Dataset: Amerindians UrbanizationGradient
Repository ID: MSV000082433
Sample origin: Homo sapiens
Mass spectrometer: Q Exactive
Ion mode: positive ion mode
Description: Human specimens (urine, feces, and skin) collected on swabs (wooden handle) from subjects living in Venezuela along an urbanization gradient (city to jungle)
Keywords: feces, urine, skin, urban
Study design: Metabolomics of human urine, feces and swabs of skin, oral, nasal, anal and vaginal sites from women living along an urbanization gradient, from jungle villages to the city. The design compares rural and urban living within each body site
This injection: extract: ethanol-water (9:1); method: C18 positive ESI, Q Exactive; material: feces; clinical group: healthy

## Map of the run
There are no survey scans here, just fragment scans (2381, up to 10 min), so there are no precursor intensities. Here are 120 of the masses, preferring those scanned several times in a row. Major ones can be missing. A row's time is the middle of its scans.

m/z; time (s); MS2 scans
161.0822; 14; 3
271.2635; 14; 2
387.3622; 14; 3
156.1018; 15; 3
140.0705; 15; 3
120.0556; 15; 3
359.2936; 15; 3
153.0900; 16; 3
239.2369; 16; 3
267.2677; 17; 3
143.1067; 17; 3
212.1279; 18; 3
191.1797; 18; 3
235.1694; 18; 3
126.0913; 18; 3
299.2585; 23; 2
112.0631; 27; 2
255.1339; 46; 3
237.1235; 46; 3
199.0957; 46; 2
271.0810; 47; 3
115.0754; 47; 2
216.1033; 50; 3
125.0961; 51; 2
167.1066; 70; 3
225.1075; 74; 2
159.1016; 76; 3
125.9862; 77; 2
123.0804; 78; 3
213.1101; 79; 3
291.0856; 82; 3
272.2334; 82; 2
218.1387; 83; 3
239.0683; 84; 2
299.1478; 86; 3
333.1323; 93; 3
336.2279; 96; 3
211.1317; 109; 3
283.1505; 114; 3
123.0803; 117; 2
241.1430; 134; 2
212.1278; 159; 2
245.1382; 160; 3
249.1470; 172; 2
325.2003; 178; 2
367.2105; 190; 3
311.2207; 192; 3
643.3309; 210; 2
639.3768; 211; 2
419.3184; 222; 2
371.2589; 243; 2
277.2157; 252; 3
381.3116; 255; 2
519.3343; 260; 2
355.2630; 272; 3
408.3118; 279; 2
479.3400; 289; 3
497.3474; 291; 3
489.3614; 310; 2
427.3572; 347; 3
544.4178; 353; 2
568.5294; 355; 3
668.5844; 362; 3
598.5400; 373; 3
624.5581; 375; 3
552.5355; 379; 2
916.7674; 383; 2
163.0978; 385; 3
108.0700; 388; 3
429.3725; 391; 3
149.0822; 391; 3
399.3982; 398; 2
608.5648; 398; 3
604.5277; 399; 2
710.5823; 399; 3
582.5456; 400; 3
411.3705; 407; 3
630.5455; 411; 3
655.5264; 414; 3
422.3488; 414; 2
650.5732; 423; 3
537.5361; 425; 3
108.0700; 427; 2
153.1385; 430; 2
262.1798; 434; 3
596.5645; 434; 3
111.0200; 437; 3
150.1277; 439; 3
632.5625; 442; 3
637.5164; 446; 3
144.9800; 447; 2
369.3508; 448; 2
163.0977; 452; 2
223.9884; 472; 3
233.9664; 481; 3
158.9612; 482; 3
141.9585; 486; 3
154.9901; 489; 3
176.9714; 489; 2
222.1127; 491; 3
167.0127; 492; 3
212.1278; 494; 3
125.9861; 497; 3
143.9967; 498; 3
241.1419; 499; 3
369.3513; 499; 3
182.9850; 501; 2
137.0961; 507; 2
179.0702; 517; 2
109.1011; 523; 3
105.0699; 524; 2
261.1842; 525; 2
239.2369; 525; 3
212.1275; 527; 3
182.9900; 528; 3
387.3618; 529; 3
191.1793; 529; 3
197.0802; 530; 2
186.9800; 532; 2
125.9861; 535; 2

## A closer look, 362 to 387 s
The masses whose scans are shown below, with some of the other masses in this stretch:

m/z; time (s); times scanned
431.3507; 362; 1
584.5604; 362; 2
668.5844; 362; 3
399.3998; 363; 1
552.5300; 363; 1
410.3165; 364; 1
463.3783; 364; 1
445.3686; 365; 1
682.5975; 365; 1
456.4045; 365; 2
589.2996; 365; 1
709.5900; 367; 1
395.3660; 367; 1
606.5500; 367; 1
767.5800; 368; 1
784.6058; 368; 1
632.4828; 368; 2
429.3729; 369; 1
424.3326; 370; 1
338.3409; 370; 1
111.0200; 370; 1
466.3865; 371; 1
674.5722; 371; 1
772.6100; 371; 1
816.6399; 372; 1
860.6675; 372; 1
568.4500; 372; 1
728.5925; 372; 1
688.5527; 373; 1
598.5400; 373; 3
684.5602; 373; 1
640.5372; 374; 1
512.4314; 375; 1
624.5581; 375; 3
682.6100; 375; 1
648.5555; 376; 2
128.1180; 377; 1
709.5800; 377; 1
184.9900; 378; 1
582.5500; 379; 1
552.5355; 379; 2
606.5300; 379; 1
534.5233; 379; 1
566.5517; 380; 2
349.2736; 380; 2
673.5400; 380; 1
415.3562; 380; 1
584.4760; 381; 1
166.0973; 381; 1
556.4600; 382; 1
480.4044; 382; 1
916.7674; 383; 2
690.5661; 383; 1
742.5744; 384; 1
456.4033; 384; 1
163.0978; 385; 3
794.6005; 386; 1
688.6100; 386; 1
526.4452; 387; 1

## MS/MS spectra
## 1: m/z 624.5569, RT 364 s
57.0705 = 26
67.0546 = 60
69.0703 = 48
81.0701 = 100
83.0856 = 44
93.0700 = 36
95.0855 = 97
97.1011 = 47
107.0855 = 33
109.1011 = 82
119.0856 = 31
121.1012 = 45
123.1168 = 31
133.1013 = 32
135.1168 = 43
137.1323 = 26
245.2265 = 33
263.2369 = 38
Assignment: Tentative composition C38H74NO5+.
Annotated peaks: 263.2369 C18H31O+; 245.2265 C18H29+; 137.1323 C10H17+; 123.1168 C9H15+; 119.0856 C9H11+; 109.1011 C8H13+; 107.0855 C8H11+; 97.1011 C7H13+; 95.0855 C7H11+; 93.0700 C7H9+; 83.0856 C6H11+; 81.0701 C6H9+; 69.0703 C5H9+; 67.0546 C5H7+; 57.0705 C4H9+

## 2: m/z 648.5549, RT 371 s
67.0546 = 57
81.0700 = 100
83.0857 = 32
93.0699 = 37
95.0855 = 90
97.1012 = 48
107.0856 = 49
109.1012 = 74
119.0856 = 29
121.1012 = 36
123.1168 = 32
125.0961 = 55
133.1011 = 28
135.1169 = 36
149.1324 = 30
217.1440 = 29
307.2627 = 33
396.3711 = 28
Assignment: The ion is C40H74NO5+.
Annotated peaks: 307.2627 C20H35O2+; 217.1440 C11H21O4+; 149.1324 C11H17+; 125.0961 C8H13O+; 123.1168 C9H15+; 119.0856 C9H11+; 109.1012 C8H13+; 107.0856 C8H11+; 97.1012 C7H13+; 95.0855 C7H11+; 93.0699 C7H9+; 83.0857 C6H11+; 81.0700 C6H9+; 67.0546 C5H7+

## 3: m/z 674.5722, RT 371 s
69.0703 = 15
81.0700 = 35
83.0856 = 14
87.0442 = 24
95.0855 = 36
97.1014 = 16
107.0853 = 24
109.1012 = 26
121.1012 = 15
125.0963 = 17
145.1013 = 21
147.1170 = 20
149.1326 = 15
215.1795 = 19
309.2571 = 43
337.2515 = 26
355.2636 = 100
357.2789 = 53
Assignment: Tentative composition C42H76NO5+.
Annotated peaks: 357.2789 C24H37O2+; 355.2636 C24H35O2+; 337.2515 C24H33O+; 309.2571 C23H33+; 215.1795 C16H23+; 149.1326 C11H17+; 147.1170 C11H15+; 145.1013 C11H13+; 125.0963 C8H13O+; 109.1012 C8H13+; 107.0853 C8H11+; 97.1014 C7H13+; 95.0855 C7H11+; 87.0442 C4H7O2+; 83.0856 C6H11+; 81.0700 C6H9+; 69.0703 C5H9+

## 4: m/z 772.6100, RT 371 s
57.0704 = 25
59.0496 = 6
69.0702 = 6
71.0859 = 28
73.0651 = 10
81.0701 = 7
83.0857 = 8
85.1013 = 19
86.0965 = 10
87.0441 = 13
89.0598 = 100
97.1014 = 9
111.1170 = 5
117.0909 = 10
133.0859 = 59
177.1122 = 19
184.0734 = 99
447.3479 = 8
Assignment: Small ions: 111.1170 C8H15+, 97.1014 C7H13+, 89.0598 C4H9O2+, 87.0441 C4H7O2+, 86.0965 C5H12N+, 85.1013 C6H13+, 83.0857 C6H11+, 81.0701 C6H9+, 73.0651 C4H9O+, 71.0859 C5H11+, 69.0702 C5H9+, 59.0496 C3H7O+, 57.0704 C4H9+.

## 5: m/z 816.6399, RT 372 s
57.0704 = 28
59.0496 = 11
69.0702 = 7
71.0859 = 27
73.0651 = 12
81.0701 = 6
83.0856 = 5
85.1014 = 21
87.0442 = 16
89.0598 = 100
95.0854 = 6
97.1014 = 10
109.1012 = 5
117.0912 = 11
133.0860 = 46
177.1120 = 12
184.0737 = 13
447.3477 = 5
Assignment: Ion C42H90NO13+, likely [M+NH4]+ of C42H86O13; structure open.
Annotated peaks: 447.3477 C28H47O4+; 177.1120 C8H17O4+; 117.0912 C6H13O2+; 109.1012 C8H13+; 97.1014 C7H13+; 95.0854 C7H11+; 89.0598 C4H9O2+; 87.0442 C4H7O2+; 85.1014 C6H13+; 83.0856 C6H11+; 81.0701 C6H9+; 73.0651 C4H9O+; 71.0859 C5H11+; 69.0702 C5H9+; 59.0496 C3H7O+; 57.0704 C4H9+
Candidates for C42H86O13 [M+NH4]+, with the chance of each: CCCCCCCCCCCCCCCCCCOCCOCCOCCOCCOCCOCCOCCOCCOCCOCCOCCOCCO (0.49); not listed (0.51)

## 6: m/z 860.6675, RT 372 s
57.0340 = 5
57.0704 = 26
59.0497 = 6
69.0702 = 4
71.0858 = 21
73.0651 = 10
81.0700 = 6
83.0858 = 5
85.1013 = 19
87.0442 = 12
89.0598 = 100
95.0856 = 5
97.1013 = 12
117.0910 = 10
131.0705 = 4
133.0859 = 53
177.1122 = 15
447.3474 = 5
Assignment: Tentative composition C44H94NO14+.
Annotated peaks: 447.3474 C28H47O4+; 177.1122 C8H17O4+; 131.0705 C6H11O3+; 117.0910 C6H13O2+; 97.1013 C7H13+; 95.0856 C7H11+; 89.0598 C4H9O2+; 87.0442 C4H7O2+; 85.1013 C6H13+; 83.0858 C6H11+; 81.0700 C6H9+; 73.0651 C4H9O+; 71.0858 C5H11+; 69.0702 C5H9+; 59.0497 C3H7O+; 57.0704 C4H9+; 57.0340 C3H5O+
Candidates for C44H90O14 [M+NH4]+, with the chance of each: CCCCCCCCCCCCCCCCCCOCCOCCOCCOCCOCCOCCOCCOCCOCCOCCOCCOCCOCCO (0.29); not listed (0.71)

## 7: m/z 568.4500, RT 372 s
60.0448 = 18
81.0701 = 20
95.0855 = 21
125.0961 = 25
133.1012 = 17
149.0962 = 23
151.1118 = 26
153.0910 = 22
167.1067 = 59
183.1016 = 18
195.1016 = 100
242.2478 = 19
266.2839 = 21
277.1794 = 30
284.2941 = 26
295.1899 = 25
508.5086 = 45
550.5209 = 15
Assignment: Small ions: 95.0855 C7H11+, 81.0701 C6H9+, 60.0448 C2H6NO+.

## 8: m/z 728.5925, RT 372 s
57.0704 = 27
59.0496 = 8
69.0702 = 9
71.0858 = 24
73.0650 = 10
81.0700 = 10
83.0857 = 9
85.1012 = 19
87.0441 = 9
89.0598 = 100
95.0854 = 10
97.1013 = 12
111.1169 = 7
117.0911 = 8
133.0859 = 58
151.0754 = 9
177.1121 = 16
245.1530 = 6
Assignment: [M+NH4]+ of C38H78O11; a weak lead is CCCCCCCCCCCCCCCCCCOCCOCCOCCOCCOCCOCCOCCOCCOCCOCCO or something close to it. Class: Organooxygen compounds.
Annotated peaks: 245.1530 C16H21O2+; 151.0754 C9H11O2+; 117.0911 C6H13O2+; 111.1169 C8H15+; 97.1013 C7H13+; 95.0854 C7H11+; 87.0441 C4H7O2+; 85.1012 C6H13+; 83.0857 C6H11+; 81.0700 C6H9+; 73.0650 C4H9O+; 71.0858 C5H11+; 69.0702 C5H9+; 59.0496 C3H7O+; 57.0704 C4H9+

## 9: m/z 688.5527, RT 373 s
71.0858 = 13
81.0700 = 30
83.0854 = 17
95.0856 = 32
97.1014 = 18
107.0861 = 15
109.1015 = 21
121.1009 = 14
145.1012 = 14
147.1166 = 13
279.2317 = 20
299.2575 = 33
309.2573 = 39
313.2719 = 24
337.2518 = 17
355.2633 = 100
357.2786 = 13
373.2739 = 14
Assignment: Ion C42H74NO6+, likely [M+NH4]+ of C42H70O6; structure open. This scan alone may not settle the call.
Annotated peaks: 373.2739 C24H37O3+; 357.2786 C24H37O2+; 355.2633 C24H35O2+; 337.2518 C24H33O+; 313.2719 C19H37O3+; 309.2573 C23H33+; 299.2575 C18H35O3+; 279.2317 C18H31O2+; 147.1166 C11H15+; 145.1012 C11H13+; 109.1015 C8H13+; 107.0861 C8H11+; 97.1014 C7H13+; 95.0856 C7H11+; 83.0854 C6H11+; 81.0700 C6H9+; 71.0858 C5H11+
Candidates for C42H70O6 [M+NH4]+, with the chance of each: cholic acid-C18:2, CCCCCC=CCC=CCCCCCCCC(=O)OC1CCC2(C)C(C1)CC(O)C1C2CC(O)C2(C)C(C(C)CCC(=O)O)CCC12 (0.20); not listed (0.80)

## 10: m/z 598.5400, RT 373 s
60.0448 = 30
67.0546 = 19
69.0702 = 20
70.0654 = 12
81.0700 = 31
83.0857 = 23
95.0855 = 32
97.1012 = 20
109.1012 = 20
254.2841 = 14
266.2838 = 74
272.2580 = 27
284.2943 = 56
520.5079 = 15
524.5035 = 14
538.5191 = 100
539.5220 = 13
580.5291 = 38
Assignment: The ion is C36H72NO5+.
Annotated peaks: 580.5291 C36H70NO4+ loss of H2O; 538.5191 C34H68NO3+ loss of C2H4O2; 524.5035 C33H66NO3+ loss of C3H6O2; 520.5079 C34H66NO2+ loss of C2H6O3; 284.2943 C18H38NO+; 272.2580 C16H34NO2+; 266.2838 C18H36N+; 254.2841 C17H36N+; 109.1012 C8H13+; 97.1012 C7H13+; 95.0855 C7H11+; 83.0857 C6H11+; 81.0700 C6H9+; 70.0654 C4H8N+; 69.0702 C5H9+; 67.0546 C5H7+; 60.0448 C2H6NO+

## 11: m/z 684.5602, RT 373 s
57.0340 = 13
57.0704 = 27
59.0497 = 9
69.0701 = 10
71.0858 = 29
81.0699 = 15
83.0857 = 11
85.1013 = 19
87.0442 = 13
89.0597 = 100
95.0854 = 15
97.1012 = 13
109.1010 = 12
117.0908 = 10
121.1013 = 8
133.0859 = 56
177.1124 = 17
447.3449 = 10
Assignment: [M+NH4]+ of C36H74O10; a weak lead is CCCCCCCCCCCCCCCCCCOCCOCCOCCOCCOCCOCCOCCOCCOCCO or something close to it.
Annotated peaks: 117.0908 C6H13O2+; 109.1010 C8H13+; 97.1012 C7H13+; 95.0854 C7H11+; 87.0442 C4H7O2+; 85.1013 C6H13+; 83.0857 C6H11+; 81.0699 C6H9+; 71.0858 C5H11+; 69.0701 C5H9+; 59.0497 C3H7O+; 57.0704 C4H9+; 57.0340 C3H5O+

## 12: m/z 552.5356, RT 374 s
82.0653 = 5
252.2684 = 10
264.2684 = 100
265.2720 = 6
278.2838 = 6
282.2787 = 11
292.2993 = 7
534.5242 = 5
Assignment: The fragments point to ceramide: Cer 18:1;O2/17:0, C35H69NO3, [M+H]+.
Annotated peaks: 534.5242 C35H68NO2+ loss of H2O; 292.2993 C20H38N+; 282.2787 C18H36NO+; 278.2838 C19H36N+; 264.2684 C18H34N+; 252.2684 C17H34N+; 82.0653 C5H8N+

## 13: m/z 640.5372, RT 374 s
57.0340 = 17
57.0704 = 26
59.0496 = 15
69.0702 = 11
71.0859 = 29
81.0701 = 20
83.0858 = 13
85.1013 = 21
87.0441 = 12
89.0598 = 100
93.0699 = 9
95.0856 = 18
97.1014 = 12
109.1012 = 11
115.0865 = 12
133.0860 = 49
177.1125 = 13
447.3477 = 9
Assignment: [M+NH4]+ of C34H70O9; a weak lead is CCCCCCCCCCCCCCCCCCOCCOCCOCCOCCOCCOCCOCCOCCO or something close to it.
Annotated peaks: 109.1012 C8H13+; 97.1014 C7H13+; 95.0856 C7H11+; 93.0699 C7H9+; 87.0441 C4H7O2+; 85.1013 C6H13+; 83.0858 C6H11+; 81.0701 C6H9+; 71.0859 C5H11+; 69.0702 C5H9+; 59.0496 C3H7O+; 57.0704 C4H9+; 57.0340 C3H5O+

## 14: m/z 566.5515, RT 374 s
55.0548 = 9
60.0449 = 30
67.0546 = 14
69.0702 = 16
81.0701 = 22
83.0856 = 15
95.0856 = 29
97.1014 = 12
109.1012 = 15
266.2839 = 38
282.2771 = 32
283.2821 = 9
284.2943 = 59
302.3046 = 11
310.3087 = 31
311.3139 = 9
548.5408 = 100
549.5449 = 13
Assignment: A weak lead: Cer 36:1;O2, C36H71NO3, [M+H]+.
Annotated peaks: 548.5408 C36H70NO2+ loss of H2O; 310.3087 C20H40NO+; 302.3046 C18H40NO2+; 284.2943 C18H38NO+; 266.2839 C18H36N+; 109.1012 C8H13+; 97.1014 C7H13+; 95.0856 C7H11+; 83.0856 C6H11+; 81.0701 C6H9+; 69.0702 C5H9+; 67.0546 C5H7+; 60.0449 C2H6NO+; 55.0548 C4H7+

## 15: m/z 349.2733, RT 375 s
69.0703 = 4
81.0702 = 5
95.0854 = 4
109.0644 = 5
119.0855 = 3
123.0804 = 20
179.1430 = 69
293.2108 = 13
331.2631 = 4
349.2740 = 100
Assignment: The ion is C22H37O3+.
Annotated peaks: 349.2740 C22H37O3+ (precursor); 331.2631 C22H35O2+ loss of H2O; 293.2108 C18H29O3+ loss of C4H8; 179.1430 C12H19O+; 123.0804 C8H11O+; 119.0855 C9H11+; 109.0644 C7H9O+; 95.0854 C7H11+; 81.0702 C6H9+; 69.0703 C5H9+

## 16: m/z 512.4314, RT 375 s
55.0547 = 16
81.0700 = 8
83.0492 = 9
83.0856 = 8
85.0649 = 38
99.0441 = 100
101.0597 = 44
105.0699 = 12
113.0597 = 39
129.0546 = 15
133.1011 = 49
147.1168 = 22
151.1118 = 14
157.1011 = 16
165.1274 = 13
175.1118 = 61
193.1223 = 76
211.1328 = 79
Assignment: Ion C30H58NO5+, likely [M+NH4]+ of C30H54O5; structure open.
Annotated peaks: 211.1328 C12H19O3+; 193.1223 C12H17O2+; 175.1118 C12H15O+; 165.1274 C11H17O+; 157.1011 C12H13+; 151.1118 C10H15O+; 147.1168 C11H15+; 129.0546 C6H9O3+; 113.0597 C6H9O2+; 105.0699 C8H9+; 101.0597 C5H9O2+; 99.0441 C5H7O2+; 85.0649 C5H9O+; 83.0856 C6H11+; 83.0492 C5H7O+; 81.0700 C6H9+; 55.0547 C4H7+

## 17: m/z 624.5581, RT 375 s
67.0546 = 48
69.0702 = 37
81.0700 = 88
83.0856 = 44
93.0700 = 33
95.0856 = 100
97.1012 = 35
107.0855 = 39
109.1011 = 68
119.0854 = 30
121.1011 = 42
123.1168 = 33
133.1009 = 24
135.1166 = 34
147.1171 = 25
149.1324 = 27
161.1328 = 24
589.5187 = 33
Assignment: The ion is C38H74NO5+.
Annotated peaks: 589.5187 C38H69O4+ loss of H2O + NH3; 161.1328 C12H17+; 149.1324 C11H17+; 147.1171 C11H15+; 123.1168 C9H15+; 119.0854 C9H11+; 109.1011 C8H13+; 107.0855 C8H11+; 97.1012 C7H13+; 95.0856 C7H11+; 93.0700 C7H9+; 83.0856 C6H11+; 81.0700 C6H9+; 69.0702 C5H9+; 67.0546 C5H7+

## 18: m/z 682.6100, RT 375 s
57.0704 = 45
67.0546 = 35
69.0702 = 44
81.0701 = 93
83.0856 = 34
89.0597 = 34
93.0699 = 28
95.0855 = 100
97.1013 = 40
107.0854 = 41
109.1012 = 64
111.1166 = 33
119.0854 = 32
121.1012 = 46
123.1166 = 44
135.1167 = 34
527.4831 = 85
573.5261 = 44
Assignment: Small ions: 123.1166 C9H15+, 119.0854 C9H11+, 111.1166 C8H15+, 109.1012 C8H13+, 107.0854 C8H11+, 97.1013 C7H13+, 95.0855 C7H11+, 93.0699 C7H9+, 89.0597 C4H9O2+, 83.0856 C6H11+, 81.0701 C6H9+, 69.0702 C5H9+, 67.0546 C5H7+, 57.0704 C4H9+.

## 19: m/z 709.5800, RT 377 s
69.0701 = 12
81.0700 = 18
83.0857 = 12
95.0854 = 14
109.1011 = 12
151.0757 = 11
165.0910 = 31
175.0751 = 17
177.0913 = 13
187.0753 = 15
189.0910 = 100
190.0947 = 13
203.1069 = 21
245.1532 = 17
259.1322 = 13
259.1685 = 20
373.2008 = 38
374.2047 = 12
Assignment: Tentative formulas, best first: C46H77O5+, score 0.10. Small ions: 109.1011 C8H13+, 95.0854 C7H11+, 83.0857 C6H11+, 81.0700 C6H9+, 69.0701 C5H9+.

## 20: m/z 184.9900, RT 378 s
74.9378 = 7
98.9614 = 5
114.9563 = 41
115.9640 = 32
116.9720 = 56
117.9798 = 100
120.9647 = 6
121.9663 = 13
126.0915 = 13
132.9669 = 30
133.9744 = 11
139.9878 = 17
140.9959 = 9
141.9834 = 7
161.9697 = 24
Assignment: Reads as inorganic or metal-containing ion.

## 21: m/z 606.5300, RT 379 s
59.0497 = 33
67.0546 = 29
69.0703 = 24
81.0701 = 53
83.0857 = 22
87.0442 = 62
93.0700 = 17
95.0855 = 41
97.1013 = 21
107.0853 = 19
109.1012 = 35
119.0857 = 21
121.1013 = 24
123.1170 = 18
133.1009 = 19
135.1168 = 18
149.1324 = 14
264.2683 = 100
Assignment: Tentative composition C34H72NO7+. This scan alone may not settle the call.
Annotated peaks: 264.2683 C18H34N+; 149.1324 C11H17+; 123.1170 C9H15+; 119.0857 C9H11+; 109.1012 C8H13+; 107.0853 C8H11+; 97.1013 C7H13+; 95.0855 C7H11+; 93.0700 C7H9+; 87.0442 C4H7O2+; 83.0857 C6H11+; 81.0701 C6H9+; 69.0703 C5H9+; 67.0546 C5H7+; 59.0497 C3H7O+

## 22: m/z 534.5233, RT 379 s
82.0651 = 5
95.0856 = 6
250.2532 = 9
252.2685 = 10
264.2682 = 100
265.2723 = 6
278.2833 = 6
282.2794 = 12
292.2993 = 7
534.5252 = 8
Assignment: Appears at about the same time as scan 12, and the two masses fit one molecule, C35H69NO3, as [M+H]+ there and [M+H-H2O]+ here. Level 3: Cer 18:1;O2/17:0 | C35H69NO3 | [M+H-H2O]+.
Annotated peaks: 534.5252 C35H68NO2+ (precursor); 292.2993 C20H38N+; 282.2794 C18H36NO+; 278.2833 C19H36N+; 264.2682 C18H34N+; 252.2685 C17H34N+; 250.2532 C17H32N+; 95.0856 C7H11+; 82.0651 C5H8N+

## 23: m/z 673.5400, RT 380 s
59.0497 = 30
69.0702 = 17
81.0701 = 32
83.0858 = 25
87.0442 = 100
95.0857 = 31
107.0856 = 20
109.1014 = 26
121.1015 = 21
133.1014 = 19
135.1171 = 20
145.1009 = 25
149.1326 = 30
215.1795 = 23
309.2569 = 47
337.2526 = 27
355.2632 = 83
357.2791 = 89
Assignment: Tentative formulas, best first: C42H73O6+, score 0.63. Top candidate: [M+H]+ of C42H72O6. If C42H73O6+: fragment formulas: 357.2791 C24H37O2+, 355.2632 C24H35O2+, 337.2526 C24H33O+, 309.2569 C23H33+, 215.1795 C16H23+, 149.1326 C11H17+, 145.1009 C11H13+, 109.1014 C8H13+, 107.0856 C8H11+, 95.0857 C7H11+, 87.0442 C4H7O2+, 83.0858 C6H11+, 81.0701 C6H9+, 69.0702 C5H9+, 59.0497 C3H7O+.

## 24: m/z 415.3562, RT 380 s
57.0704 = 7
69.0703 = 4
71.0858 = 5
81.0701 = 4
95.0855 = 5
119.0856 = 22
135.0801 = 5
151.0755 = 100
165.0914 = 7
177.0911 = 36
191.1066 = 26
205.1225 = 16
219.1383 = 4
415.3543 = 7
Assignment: The ion is C28H47O2+.
Annotated peaks: 415.3543 C28H47O2+ (precursor); 219.1383 C14H19O2+; 205.1225 C13H17O2+; 191.1066 C12H15O2+; 177.0911 C11H13O2+; 165.0914 C10H13O2+; 151.0755 C9H11O2+; 135.0801 C9H11O+; 119.0856 C9H11+; 95.0855 C7H11+; 81.0701 C6H9+; 71.0858 C5H11+; 69.0703 C5H9+; 57.0704 C4H9+

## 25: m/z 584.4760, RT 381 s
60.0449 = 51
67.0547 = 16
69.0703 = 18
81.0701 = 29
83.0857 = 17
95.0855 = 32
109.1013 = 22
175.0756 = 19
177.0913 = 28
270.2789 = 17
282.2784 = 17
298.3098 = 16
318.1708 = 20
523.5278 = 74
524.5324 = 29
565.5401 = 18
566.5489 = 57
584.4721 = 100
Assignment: Tentative composition C30H66NO9+. This scan alone may not settle the call.
Annotated peaks: 584.4721 C30H66NO9+ (precursor); 298.3098 C19H40NO+; 282.2784 C18H36NO+; 270.2789 C17H36NO+; 177.0913 C11H13O2+; 175.0756 C11H11O2+; 109.1013 C8H13+; 95.0855 C7H11+; 83.0857 C6H11+; 81.0701 C6H9+; 69.0703 C5H9+; 67.0547 C5H7+

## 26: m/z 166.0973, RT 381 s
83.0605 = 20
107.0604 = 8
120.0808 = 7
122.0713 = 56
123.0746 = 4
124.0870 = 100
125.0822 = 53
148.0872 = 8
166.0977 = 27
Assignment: Ion C8H12N3O+, likely [M+H]+ of C8H11N3O; structure open.
Annotated peaks: 166.0977 C8H12N3O+ (precursor); 148.0872 C8H10N3+ loss of H2O; 124.0870 C6H10N3+ loss of C2H2O; 122.0713 C6H8N3+ loss of C2H4O; 107.0604 C6H7N2+ loss of C2H5NO; 83.0605 C4H7N2+ loss of C4H5NO
Candidates for C8H11N3O [M+H]+, with the chance of each: N-[(2-methylpyrimidin-4-yl)methyl]acetamide, CC(=O)NCc1ccnc(C)n1 (0.05); CC(=O)Cc1cnc(C)nc1N (in silico) (0.05); Cc1ncc(CCC=O)c(N)n1 (in silico) (0.03); not listed (0.87)

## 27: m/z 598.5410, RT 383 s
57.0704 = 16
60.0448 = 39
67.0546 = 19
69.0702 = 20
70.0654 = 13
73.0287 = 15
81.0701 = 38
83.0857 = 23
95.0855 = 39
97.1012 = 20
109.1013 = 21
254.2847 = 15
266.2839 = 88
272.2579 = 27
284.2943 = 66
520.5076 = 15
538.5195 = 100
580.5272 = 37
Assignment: The ion is C36H72NO5+.
Annotated peaks: 580.5272 C36H70NO4+ loss of H2O; 538.5195 C34H68NO3+ loss of C2H4O2; 520.5076 C34H66NO2+ loss of C2H6O3; 284.2943 C18H38NO+; 272.2579 C16H34NO2+; 266.2839 C18H36N+; 254.2847 C17H36N+; 109.1013 C8H13+; 97.1012 C7H13+; 95.0855 C7H11+; 83.0857 C6H11+; 81.0701 C6H9+; 73.0287 C3H5O2+; 70.0654 C4H8N+; 69.0702 C5H9+; 67.0546 C5H7+; 60.0448 C2H6NO+; 57.0704 C4H9+

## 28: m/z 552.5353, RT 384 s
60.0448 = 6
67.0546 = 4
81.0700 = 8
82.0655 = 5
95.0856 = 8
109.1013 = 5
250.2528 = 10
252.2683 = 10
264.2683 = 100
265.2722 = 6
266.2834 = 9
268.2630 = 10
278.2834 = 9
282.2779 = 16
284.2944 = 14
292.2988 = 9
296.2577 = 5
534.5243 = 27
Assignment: ceramide; Cer 18:1;O2/17:0; C35H69NO3; [M+H]+.
Annotated peaks: 534.5243 C35H68NO2+ loss of H2O; 296.2577 C18H34NO2+; 292.2988 C20H38N+; 284.2944 C18H38NO+; 282.2779 C18H36NO+; 278.2834 C19H36N+; 268.2630 C17H34NO+; 266.2834 C18H36N+; 264.2683 C18H34N+; 252.2683 C17H34N+; 250.2528 C17H32N+; 109.1013 C8H13+; 95.0856 C7H11+; 82.0655 C5H8N+; 81.0700 C6H9+; 67.0546 C5H7+; 60.0448 C2H6NO+

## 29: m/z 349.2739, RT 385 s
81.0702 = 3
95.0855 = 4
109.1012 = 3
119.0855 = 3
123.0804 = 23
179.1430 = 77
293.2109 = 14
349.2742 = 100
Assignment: The ion is C22H37O3+.
Annotated peaks: 349.2742 C22H37O3+ (precursor); 293.2109 C18H29O3+ loss of C4H8; 179.1430 C12H19O+; 123.0804 C8H11O+; 119.0855 C9H11+; 109.1012 C8H13+; 95.0855 C7H11+; 81.0702 C6H9+

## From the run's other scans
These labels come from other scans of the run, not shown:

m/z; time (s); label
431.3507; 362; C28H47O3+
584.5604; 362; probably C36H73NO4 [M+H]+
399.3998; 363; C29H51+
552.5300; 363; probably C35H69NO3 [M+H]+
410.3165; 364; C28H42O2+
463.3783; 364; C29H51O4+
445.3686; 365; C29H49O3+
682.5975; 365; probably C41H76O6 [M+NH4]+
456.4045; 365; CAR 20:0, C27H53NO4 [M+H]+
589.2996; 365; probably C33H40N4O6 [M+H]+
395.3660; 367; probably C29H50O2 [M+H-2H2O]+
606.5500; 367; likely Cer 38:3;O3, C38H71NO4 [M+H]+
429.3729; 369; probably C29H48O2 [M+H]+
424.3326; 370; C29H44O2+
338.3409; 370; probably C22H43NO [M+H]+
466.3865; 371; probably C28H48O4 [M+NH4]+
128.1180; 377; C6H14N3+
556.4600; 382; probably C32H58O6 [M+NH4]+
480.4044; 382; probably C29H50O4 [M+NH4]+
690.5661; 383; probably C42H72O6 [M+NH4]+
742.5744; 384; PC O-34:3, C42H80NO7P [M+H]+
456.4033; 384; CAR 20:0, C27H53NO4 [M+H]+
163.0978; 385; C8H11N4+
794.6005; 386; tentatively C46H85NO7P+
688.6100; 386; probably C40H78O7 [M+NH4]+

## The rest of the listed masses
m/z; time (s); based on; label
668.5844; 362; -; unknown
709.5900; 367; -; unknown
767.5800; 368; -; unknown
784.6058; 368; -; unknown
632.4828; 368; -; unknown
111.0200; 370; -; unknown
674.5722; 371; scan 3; tentatively C42H76NO5+
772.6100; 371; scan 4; unknown
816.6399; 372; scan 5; probably C42H86O13 [M+NH4]+
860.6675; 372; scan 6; tentatively C44H94NO14+
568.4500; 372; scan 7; unknown
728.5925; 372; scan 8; tentatively CCCCCCCCCCCCCCCCCCOCCOCCOCCOCCOCCOCCOCCOCCOCCOCCO or an isomer, C38H78O11 [M+NH4]+, usually a lab contaminant
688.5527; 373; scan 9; probably C42H70O6 [M+NH4]+
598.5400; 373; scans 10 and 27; C36H72NO5+
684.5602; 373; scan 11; tentatively CCCCCCCCCCCCCCCCCCOCCOCCOCCOCCOCCOCCOCCOCCOCCO or an isomer, C36H74O10 [M+NH4]+, usually a lab contaminant
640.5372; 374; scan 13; tentatively CCCCCCCCCCCCCCCCCCOCCOCCOCCOCCOCCOCCOCCOCCO or an isomer, C34H70O9 [M+NH4]+, usually a lab contaminant
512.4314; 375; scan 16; probably C30H54O5 [M+NH4]+
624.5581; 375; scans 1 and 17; tentatively C38H74NO5+
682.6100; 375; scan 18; unknown
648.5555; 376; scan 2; C40H74NO5+
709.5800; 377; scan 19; unknown
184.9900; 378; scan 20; probably an inorganic or metal-containing ion
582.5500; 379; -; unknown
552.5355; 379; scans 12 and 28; Cer 18:1;O2/17:0, C35H69NO3 [M+H]+
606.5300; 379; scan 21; tentatively C34H72NO7+
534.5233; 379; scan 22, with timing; probably [M+H-H2O]+ of the molecule that gives 552.5355 (Cer 18:1;O2/17:0)
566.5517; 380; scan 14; tentatively Cer 36:1;O2, C36H71NO3 [M+H]+
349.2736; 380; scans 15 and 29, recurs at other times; C22H37O3+ (perhaps background, or a peak's tail)
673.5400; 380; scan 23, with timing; probably [M+H]+ of the molecule that gives 690.5661 (C42H72O6)
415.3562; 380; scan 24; C28H47O2+
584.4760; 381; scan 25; tentatively C30H66NO9+
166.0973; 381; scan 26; probably C8H11N3O [M+H]+
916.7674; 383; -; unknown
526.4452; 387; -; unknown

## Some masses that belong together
- At 379 s, 2 masses probably come from one molecule, Cer 18:1;O2/17:0 (C35H69NO3): 552.5355 [M+H]+ and 534.5233 [M+H-H2O]+.
- At 383 s, 2 masses probably come from one molecule, C42H72O6: 690.5661 [M+NH4]+ and 673.5400 [M+H]+.